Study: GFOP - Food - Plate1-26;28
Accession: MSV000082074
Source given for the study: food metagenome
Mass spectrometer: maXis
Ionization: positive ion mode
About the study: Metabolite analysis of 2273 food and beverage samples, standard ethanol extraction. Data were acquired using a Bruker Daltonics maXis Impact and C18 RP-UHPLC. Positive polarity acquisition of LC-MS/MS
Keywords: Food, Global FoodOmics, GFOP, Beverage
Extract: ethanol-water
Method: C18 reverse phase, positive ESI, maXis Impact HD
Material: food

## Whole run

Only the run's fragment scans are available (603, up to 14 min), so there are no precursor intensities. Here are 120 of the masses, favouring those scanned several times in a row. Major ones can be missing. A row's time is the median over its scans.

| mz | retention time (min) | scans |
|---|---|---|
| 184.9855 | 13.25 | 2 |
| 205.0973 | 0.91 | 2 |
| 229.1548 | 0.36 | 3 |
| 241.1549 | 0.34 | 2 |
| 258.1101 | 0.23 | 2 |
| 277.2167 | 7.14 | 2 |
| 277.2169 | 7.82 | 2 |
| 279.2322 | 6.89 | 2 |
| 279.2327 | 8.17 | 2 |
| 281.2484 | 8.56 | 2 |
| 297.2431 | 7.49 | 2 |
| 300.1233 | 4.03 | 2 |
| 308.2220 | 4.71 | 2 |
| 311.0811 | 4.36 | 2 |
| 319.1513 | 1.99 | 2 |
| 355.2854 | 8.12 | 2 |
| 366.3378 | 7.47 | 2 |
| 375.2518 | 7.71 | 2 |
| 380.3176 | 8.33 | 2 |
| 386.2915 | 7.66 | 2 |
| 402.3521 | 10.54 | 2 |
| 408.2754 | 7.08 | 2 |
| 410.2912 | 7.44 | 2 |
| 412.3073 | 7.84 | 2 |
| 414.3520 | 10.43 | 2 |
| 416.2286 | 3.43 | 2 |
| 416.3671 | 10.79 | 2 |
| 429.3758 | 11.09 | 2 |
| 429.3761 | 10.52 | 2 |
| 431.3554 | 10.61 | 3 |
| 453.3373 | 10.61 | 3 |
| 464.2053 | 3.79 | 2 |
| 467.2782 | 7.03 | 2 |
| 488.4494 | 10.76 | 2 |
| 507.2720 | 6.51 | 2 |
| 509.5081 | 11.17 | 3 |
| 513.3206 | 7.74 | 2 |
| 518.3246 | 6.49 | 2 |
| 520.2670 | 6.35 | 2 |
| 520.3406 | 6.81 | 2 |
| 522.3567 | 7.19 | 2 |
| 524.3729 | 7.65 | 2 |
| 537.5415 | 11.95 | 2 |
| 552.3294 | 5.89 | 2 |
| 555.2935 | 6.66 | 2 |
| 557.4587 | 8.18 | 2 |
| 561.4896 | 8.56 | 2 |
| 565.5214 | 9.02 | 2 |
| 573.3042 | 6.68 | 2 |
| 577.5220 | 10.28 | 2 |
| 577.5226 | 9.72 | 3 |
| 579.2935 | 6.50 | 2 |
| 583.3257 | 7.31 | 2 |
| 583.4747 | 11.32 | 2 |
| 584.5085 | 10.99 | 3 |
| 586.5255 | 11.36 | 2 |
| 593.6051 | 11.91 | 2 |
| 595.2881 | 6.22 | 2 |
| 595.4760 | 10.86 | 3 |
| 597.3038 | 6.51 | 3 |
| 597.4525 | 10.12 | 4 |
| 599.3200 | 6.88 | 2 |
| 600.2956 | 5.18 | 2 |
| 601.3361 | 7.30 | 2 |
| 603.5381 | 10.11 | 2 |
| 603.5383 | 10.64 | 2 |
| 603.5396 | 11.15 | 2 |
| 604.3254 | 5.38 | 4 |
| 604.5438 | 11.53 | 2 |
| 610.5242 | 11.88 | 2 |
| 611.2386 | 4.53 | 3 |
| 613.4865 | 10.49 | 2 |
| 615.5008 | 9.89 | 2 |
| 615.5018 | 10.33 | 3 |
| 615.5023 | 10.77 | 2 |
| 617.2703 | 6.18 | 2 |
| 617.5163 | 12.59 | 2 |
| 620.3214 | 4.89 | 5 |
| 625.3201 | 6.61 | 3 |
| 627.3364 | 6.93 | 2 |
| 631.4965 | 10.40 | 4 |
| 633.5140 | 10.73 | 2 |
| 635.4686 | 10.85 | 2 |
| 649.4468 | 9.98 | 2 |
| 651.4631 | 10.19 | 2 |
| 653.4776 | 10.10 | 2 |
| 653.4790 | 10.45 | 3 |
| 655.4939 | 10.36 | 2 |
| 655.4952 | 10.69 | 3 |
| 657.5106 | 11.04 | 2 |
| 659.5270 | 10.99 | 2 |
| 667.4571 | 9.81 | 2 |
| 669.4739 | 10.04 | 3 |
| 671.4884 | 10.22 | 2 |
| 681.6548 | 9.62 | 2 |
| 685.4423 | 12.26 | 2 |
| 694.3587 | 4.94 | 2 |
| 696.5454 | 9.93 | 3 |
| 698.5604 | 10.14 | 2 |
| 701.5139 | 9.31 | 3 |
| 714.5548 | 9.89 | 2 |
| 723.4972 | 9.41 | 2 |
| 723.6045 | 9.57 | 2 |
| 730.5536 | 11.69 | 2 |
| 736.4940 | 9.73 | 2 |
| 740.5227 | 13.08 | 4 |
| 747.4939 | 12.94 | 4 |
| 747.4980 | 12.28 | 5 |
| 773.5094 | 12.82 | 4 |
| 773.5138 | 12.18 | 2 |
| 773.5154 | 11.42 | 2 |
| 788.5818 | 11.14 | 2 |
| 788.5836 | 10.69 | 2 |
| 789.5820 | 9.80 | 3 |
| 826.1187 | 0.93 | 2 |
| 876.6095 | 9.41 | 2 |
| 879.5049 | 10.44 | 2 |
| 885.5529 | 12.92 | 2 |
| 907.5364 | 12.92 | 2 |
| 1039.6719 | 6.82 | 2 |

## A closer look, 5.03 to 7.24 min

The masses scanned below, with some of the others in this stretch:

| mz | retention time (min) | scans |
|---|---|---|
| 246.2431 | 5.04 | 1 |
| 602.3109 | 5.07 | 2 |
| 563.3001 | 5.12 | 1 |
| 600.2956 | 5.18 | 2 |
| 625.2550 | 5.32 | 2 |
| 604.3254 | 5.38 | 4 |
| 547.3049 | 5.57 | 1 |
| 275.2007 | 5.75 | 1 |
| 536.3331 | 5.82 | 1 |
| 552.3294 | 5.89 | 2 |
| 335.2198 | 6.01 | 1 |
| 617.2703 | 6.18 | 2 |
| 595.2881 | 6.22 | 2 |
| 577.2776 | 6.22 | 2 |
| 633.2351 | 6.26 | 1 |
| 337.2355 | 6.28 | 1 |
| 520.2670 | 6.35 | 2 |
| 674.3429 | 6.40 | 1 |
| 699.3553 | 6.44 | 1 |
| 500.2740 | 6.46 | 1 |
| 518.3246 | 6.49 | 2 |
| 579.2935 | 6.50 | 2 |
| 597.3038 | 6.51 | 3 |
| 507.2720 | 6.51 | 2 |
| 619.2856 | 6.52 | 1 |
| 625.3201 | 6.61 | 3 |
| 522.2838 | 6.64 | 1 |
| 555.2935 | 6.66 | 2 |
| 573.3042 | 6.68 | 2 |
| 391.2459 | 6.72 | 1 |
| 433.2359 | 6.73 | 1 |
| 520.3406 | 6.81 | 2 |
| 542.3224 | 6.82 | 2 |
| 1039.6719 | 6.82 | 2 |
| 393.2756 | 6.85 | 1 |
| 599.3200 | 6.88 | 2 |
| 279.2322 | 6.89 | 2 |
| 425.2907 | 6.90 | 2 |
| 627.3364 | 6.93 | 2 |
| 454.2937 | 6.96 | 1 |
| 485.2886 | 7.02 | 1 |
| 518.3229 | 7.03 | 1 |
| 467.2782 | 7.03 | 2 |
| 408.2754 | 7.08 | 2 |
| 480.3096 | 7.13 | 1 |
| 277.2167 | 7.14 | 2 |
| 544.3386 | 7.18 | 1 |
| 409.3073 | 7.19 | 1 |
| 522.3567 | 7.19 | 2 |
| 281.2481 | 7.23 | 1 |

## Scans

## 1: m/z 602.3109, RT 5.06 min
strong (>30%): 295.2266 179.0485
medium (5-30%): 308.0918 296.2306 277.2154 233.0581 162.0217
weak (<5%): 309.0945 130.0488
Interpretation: Ion formula probably C28H48N3O9S+. Confidence 0.85. Class: Carboxylic acids and derivatives.
Peak formulas, by exact mass: 233.0581 C11H9N2O4+; 277.2154 C13H29N2O4+

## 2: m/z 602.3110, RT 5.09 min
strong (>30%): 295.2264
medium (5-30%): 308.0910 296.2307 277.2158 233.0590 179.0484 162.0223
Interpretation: Ion formula probably C28H48N3O9S+. Confidence 0.85. Class: Carboxylic acids and derivatives.
Peak formulas, by exact mass: 162.0223 C5H8NO3S+; 233.0590 C8H13N2O4S+

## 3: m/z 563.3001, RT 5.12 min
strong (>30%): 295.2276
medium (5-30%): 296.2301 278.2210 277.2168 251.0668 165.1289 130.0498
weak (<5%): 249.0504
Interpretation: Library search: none. Formula: undetermined. Low-mass fragments fit 165.1289 C11H17O+, 130.0498 C5H8NO3+.

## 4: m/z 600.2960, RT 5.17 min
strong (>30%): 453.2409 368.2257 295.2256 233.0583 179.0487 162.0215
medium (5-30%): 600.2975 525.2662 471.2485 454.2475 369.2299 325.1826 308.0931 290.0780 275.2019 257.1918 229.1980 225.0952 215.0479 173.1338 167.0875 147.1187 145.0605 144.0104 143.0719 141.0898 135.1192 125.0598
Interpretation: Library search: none. Formula: undetermined. Neutral losses: C2H5NO2 to 525.2662. Low-mass fragments fit 173.1338 C13H17+, 145.0605 C5H9N2O3+, 143.0719 C7H11O3+.

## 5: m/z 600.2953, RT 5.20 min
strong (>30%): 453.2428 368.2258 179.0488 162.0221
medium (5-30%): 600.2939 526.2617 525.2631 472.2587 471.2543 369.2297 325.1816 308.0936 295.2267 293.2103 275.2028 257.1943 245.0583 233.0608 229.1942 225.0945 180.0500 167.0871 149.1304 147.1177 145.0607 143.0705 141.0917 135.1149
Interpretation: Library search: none. Formula: undetermined. Neutral losses: C2H5NO2 to 525.2631, C5H7NO3 to 471.2543. Low-mass fragments fit 147.1177 C11H15+, 145.0607 C5H9N2O3+.

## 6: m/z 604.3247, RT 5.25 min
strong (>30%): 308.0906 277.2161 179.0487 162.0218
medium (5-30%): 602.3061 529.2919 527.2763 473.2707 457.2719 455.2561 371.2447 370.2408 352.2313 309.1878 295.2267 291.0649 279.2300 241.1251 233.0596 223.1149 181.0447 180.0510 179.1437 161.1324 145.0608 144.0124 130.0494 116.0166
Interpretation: Ion formula probably C28H50N3O9S+. Confidence 0.69. Class: Carboxylic acids and derivatives.
Peak formulas, by exact mass: 116.0166 C4H6NOS+; 144.0124 C5H6NO2S+; 145.0608 C5H9N2O3+; 161.1324 C12H17+; 179.1437 C12H19O+; 181.0447 C8H9N2OS+; 279.2300 C13H31N2O4+; 352.2313 C20H34NO2S+; 455.2561 C26H35N2O5+; 457.2719 C26H37N2O5+; 473.2707 C23H41N2O6S+ (loss of C5H9NO3)

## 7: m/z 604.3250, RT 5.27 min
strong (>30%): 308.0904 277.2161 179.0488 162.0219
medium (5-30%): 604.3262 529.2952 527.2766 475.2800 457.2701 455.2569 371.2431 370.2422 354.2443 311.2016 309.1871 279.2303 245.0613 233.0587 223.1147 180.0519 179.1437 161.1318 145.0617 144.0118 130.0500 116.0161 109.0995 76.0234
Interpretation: Ion formula probably C28H50N3O9S+. Confidence 0.69. Class: Carboxylic acids and derivatives.
Peak formulas, by exact mass: 116.0161 C4H6NOS+; 130.0500 C5H8NO3+; 144.0118 C5H6NO2S+; 145.0617 C5H9N2O3+; 179.0488 C5H11N2O3S+; 179.1437 C12H19O+; 233.0587 C8H13N2O4S+; 279.2303 C13H31N2O4+; 308.0904 C13H14N3O6+; 354.2443 C15H36N3O4S+; 370.2422 C20H36NO3S+; 457.2701 C26H37N2O5+; 529.2952 C26H45N2O7S+ (loss of C2H5NO2); 604.3262 C28H50N3O9S+ precursor

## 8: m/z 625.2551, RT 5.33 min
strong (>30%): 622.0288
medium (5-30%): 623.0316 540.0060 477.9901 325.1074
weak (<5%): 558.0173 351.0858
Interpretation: Ion formula probably C36H37N2O8+. Some main peaks are unassigned, so the spectrum may be mixed.

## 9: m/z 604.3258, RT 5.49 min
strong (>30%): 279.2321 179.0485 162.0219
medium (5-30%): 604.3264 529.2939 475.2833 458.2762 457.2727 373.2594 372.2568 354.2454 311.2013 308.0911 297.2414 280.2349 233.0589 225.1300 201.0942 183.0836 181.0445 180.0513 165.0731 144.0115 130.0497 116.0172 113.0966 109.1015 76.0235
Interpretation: Ion C28H50N3O9S+, likely [M+H]+ of C28H49N3O9S; structure open. Confidence 0.84. Class: Carboxylic acids and derivatives.
Peak formulas, by exact mass: 109.1015 C8H13+; 113.0966 C7H13O+; 116.0172 C4H6NOS+; 130.0497 C5H8NO3+; 144.0115 C5H6NO2S+; 165.0731 C10H13S+; 181.0445 C8H9N2OS+; 233.0589 C8H13N2O4S+; 354.2454 C15H36N3O4S+; 529.2939 C26H45N2O7S+ (loss of C2H5NO2); 604.3264 C28H50N3O9S+ precursor
Candidates for C28H49N3O9S [M+H]+, with the chance of each: CCCCCCCC(=O)CC(CCCCCCCC(=O)O)SCC(NC(=O)CCC(N)C(=O)O)C(=O)NCC(=O)O (in silico) (7%); CCCCCCCC(CC(=O)CCCCCCCC(=O)O)SCC(NC(=O)CCC(N)C(=O)O)C(=O)NCC(=O)O (in silico) (4%); not listed (89%)

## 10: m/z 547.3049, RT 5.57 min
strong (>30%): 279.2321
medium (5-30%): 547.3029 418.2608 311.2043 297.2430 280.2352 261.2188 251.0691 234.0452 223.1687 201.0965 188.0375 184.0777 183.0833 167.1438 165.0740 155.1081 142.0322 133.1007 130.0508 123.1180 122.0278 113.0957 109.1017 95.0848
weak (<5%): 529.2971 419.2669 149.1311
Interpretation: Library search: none. Formula: undetermined. Neutral losses: C5H7NO3 to 418.2608. Low-mass fragments fit 155.1081 C9H15O2+, 130.0508 C5H8NO3+, 123.1180 C9H15+, 109.1017 C8H13+.

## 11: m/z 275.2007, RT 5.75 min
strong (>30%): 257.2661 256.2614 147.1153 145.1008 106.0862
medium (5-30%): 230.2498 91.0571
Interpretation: Ion formula probably C18H27O2+. A better scan would help confirm this.

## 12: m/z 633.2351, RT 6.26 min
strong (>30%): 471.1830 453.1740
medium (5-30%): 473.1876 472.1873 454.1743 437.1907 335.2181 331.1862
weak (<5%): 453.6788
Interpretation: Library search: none. Formula: undetermined. Neutral losses: C6H10O5 to 471.1830, C6H12O6 to 453.1740.

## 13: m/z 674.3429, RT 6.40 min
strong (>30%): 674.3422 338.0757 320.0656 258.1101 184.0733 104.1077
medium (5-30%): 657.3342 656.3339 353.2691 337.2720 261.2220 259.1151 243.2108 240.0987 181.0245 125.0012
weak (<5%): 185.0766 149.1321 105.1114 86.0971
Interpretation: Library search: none. Candidate ion formulas, none certain: C36H49N3NaO8+ 0.10. Neutral losses: H2O to 656.3339. Low-mass fragments fit 104.1077 C5H14NO+. Possible markers: 104.1077 (choline).

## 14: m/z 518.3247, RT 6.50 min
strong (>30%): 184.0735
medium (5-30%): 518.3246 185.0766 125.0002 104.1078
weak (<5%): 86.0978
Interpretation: Lipid: LPC 18:3 (C26H48NO7P, [M+H]+).
Peak formulas, by exact mass: 86.0978 C5H12N+; 104.1078 C5H14NO+; 125.0002 C2H6O4P+; 184.0735 C5H15NO4P+; 518.3246 C26H49NO7P+ precursor

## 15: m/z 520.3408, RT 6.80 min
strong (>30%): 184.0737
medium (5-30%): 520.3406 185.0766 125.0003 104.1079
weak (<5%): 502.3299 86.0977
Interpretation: Level 3: LPC 18:2 | C26H50NO7P | [M+H]+.
Peak formulas, by exact mass: 86.0977 C5H12N+; 104.1079 C5H14NO+; 125.0003 C2H6O4P+; 184.0737 C5H15NO4P+; 502.3299 C26H49NO6P+ (loss of H2O); 520.3406 C26H51NO7P+ precursor

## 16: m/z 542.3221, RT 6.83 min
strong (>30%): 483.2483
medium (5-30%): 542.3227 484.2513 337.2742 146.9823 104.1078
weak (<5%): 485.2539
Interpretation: Appears at about the same time as scan 15, and together they fit one molecule, C26H50NO7P, as [M+H]+ there and [M+Na]+ here. So this ion is probably C26H50NNaO7P+.
Peak formulas, by exact mass: 104.1078 C5H14NO+; 146.9823 C2H5NaO4P+; 483.2483 C23H41NaO7P+ (loss of C3H9N); 542.3227 C26H50NNaO7P+ precursor

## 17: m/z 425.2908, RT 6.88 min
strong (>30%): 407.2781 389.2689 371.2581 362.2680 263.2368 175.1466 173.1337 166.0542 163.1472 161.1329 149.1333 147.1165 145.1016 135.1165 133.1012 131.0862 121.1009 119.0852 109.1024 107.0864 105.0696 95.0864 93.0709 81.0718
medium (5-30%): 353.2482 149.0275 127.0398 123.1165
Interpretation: Ion formula C24H41O6+; adduct and structure open. Confidence 0.99.
Peak formulas, by exact mass: 93.0709 C7H9+; 95.0864 C7H11+; 105.0696 C8H9+; 107.0864 C8H11+; 109.1024 C8H13+; 119.0852 C9H11+; 121.1009 C9H13+; 123.1165 C9H15+; 127.0398 C6H7O3+; 131.0862 C10H11+; 133.1012 C10H13+; 135.1165 C10H15+; 145.1016 C11H13+; 147.1165 C11H15+; 149.1333 C11H17+; 161.1329 C12H17+; 173.1337 C13H17+; 263.2368 C18H31O+ (loss of C6H10O5); 353.2482 C24H33O2+; 371.2581 C24H35O3+ (loss of 3 H2O); 389.2689 C24H37O4+ (loss of 2 H2O)

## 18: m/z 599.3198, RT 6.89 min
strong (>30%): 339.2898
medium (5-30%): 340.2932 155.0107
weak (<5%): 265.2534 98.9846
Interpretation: Ion C27H52O12P+, likely [M+H]+ of C27H51O12P; structure open. Confidence 0.99. Class: Glycerophospholipids.
Peak formulas, by exact mass: 98.9846 H4O4P+; 155.0107 C3H8O5P+; 265.2534 C18H33O+; 339.2898 C21H39O3+

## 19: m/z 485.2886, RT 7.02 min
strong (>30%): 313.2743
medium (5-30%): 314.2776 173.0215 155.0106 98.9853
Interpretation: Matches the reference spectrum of LPG 16:0: C22H45O9P, ion [M+H]+. Belongs to lysophosphatidylglycerol.
Peak formulas, by exact mass: 155.0106 C3H8O5P+; 173.0215 C3H10O6P+; 313.2743 C19H37O3+ (loss of C3H9O6P)

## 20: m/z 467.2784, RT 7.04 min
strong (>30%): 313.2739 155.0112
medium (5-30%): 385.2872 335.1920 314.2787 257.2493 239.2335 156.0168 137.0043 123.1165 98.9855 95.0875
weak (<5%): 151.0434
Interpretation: Comes out with scan 19, and together they fit one molecule, C22H45O9P, as [M+H]+ there and [M+H-H2O]+ here. So this ion is probably C22H44O8P+.
Peak formulas, by exact mass: 98.9855 H4O4P+; 123.1165 C9H15+; 155.0112 C3H8O5P+; 257.2493 C16H33O2+; 313.2739 C19H37O3+ (loss of C3H7O5P)

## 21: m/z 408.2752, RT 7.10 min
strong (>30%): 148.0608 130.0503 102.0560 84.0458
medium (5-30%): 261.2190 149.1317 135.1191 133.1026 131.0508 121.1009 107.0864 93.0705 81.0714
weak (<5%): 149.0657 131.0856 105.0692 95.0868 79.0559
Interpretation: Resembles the [M+H]+ spectrum of FA 20:3 amide of glutamic acid (m/z 436.3057); the precursor differs by -C2H4. Likely C23H37NO5, observed as [M+H]+. Likely change: C2H4 fewer (chain two carbons shorter).
Peak formulas, by exact mass: 84.0458 C4H6NO+; 93.0705 C7H9+; 95.0868 C7H11+; 102.0560 C4H8NO2+; 107.0864 C8H11+; 121.1009 C9H13+; 130.0503 C5H8NO3+; 131.0856 C10H11+; 133.1026 C10H13+; 148.0608 C5H10NO4+

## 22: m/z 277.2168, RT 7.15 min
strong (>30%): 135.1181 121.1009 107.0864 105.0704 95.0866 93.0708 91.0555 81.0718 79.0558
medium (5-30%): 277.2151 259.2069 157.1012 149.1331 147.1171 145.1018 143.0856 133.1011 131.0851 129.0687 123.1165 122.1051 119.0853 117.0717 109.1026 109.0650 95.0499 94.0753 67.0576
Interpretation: Ion formula C18H29O2+; adduct and structure open. Confidence 1.00.
Peak formulas, by exact mass: 91.0555 C7H7+ (loss of C11H22O2); 93.0708 C7H9+ (loss of C11H20O2); 95.0499 C6H7O+ (loss of C12H22O); 95.0866 C7H11+ (loss of C11H18O2); 105.0704 C8H9+ (loss of C10H20O2); 107.0864 C8H11+ (loss of C10H18O2); 109.0650 C7H9O+ (loss of C11H20O); 109.1026 C8H13+ (loss of C10H16O2); 119.0853 C9H11+ (loss of C9H18O2); 121.1009 C9H13+ (loss of C9H16O2); 123.1165 C9H15+ (loss of C9H14O2); 131.0851 C10H11+ (loss of C8H18O2); 133.1011 C10H13+ (loss of C8H16O2); 135.1181 C10H15+ (loss of C8H14O2); 143.0856 C11H11+; 145.1018 C11H13+ (loss of C7H16O2); 147.1171 C11H15+ (loss of C7H14O2); 149.1331 C11H17+ (loss of C7H12O2); 259.2069 C18H27O+ (loss of H2O); 277.2151 C18H29O2+ precursor

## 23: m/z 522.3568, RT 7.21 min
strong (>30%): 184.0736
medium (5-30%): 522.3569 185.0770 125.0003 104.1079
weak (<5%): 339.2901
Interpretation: LPC 18:1, C26H52NO7P, [M+H]+; lysophosphatidylcholine by its class-specific fragments. Double-bond position and branching are not determined.
Peak formulas, by exact mass: 104.1079 C5H14NO+; 125.0003 C2H6O4P+; 184.0736 C5H15NO4P+; 339.2901 C21H39O3+ (loss of C5H14NO4P); 522.3569 C26H53NO7P+ precursor

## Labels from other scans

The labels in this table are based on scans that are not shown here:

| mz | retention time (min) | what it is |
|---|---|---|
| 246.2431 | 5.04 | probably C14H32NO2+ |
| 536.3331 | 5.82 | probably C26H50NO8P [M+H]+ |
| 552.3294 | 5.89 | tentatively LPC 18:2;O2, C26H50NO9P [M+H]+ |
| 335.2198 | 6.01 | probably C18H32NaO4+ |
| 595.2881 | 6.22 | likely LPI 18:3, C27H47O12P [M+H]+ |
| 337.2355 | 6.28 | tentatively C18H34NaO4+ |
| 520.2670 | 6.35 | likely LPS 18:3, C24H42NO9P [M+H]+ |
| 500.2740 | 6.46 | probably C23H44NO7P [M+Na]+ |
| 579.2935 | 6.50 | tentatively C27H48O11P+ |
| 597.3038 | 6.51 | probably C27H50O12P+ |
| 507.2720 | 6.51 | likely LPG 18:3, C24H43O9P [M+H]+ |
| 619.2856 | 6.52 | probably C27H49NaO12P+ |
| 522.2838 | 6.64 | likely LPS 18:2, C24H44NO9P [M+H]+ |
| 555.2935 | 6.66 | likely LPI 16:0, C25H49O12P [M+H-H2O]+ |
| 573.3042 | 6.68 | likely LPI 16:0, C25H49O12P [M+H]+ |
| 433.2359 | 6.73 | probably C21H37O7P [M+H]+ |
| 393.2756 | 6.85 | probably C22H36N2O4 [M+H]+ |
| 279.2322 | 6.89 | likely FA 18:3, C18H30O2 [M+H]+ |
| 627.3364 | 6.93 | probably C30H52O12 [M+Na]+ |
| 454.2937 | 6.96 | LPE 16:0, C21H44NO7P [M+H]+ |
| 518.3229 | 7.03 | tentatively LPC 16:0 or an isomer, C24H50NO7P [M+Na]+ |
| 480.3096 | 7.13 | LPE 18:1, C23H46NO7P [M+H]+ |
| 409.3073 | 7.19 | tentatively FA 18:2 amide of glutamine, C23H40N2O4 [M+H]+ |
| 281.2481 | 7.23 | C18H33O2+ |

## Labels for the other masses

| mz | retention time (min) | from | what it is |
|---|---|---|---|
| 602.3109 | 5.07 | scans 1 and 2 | tentatively C28H48N3O9S+ |
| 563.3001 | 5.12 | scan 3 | unknown |
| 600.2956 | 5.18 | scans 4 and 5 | unknown |
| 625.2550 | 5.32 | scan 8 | tentatively C36H37N2O8+ (the spectrum may be mixed) |
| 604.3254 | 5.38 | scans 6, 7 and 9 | probably C28H49N3O9S [M+H]+ |
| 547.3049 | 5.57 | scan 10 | unknown |
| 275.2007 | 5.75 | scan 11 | tentatively C18H27O2+ |
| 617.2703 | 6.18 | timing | probably [M+Na]+ of the molecule that gives 595.2881 (likely LPI 18:3) |
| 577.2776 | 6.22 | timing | probably [M+H-H2O]+ of the molecule that gives 595.2881 (likely LPI 18:3) |
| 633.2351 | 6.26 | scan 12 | unknown |
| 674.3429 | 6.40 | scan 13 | unknown |
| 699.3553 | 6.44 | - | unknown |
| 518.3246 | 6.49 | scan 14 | LPC 18:3, C26H48NO7P [M+H]+ |
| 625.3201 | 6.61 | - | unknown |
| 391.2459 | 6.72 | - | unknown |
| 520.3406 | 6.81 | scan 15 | LPC 18:2, C26H50NO7P [M+H]+ |
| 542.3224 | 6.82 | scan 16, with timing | probably [M+Na]+ of the molecule that gives 520.3406 (LPC 18:2) |
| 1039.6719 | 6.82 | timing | probably [2M+H]+ of the molecule that gives 520.3406 (LPC 18:2) |
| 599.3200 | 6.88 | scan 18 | probably C27H51O12P [M+H]+ |
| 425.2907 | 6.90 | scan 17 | C24H41O6+ |
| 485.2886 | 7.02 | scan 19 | putatively LPG 16:0, C22H45O9P [M+H]+ |
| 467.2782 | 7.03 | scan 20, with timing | probably [M+H-H2O]+ of the molecule that gives 485.2886 (putatively LPG 16:0) |
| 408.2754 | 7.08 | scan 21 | probably C23H37NO5 [M+H]+ |
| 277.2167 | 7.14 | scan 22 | C18H29O2+ |
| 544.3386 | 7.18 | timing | probably [M+Na]+ of the molecule that gives 522.3567 (LPC 18:1) |
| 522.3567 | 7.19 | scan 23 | LPC 18:1, C26H52NO7P [M+H]+ |

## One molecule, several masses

- At 6.22 min, 3 masses probably come from one molecule, likely LPI 18:3 (C27H47O12P): 595.2881 [M+H]+, 617.2703 [M+Na]+ and 577.2776 [M+H-H2O]+.
- At 6.81 min, 3 masses probably come from one molecule, LPC 18:2 (C26H50NO7P): 520.3406 [M+H]+, 542.3224 [M+Na]+ and 1039.6719 [2M+H]+.
- At 7.02 min, 2 masses probably come from one molecule, putatively LPG 16:0 (C22H45O9P): 485.2886 [M+H]+ and 467.2782 [M+H-H2O]+.
- At 7.19 min, 2 masses probably come from one molecule, LPC 18:1 (C26H52NO7P): 522.3567 [M+H]+ and 544.3386 [M+Na]+.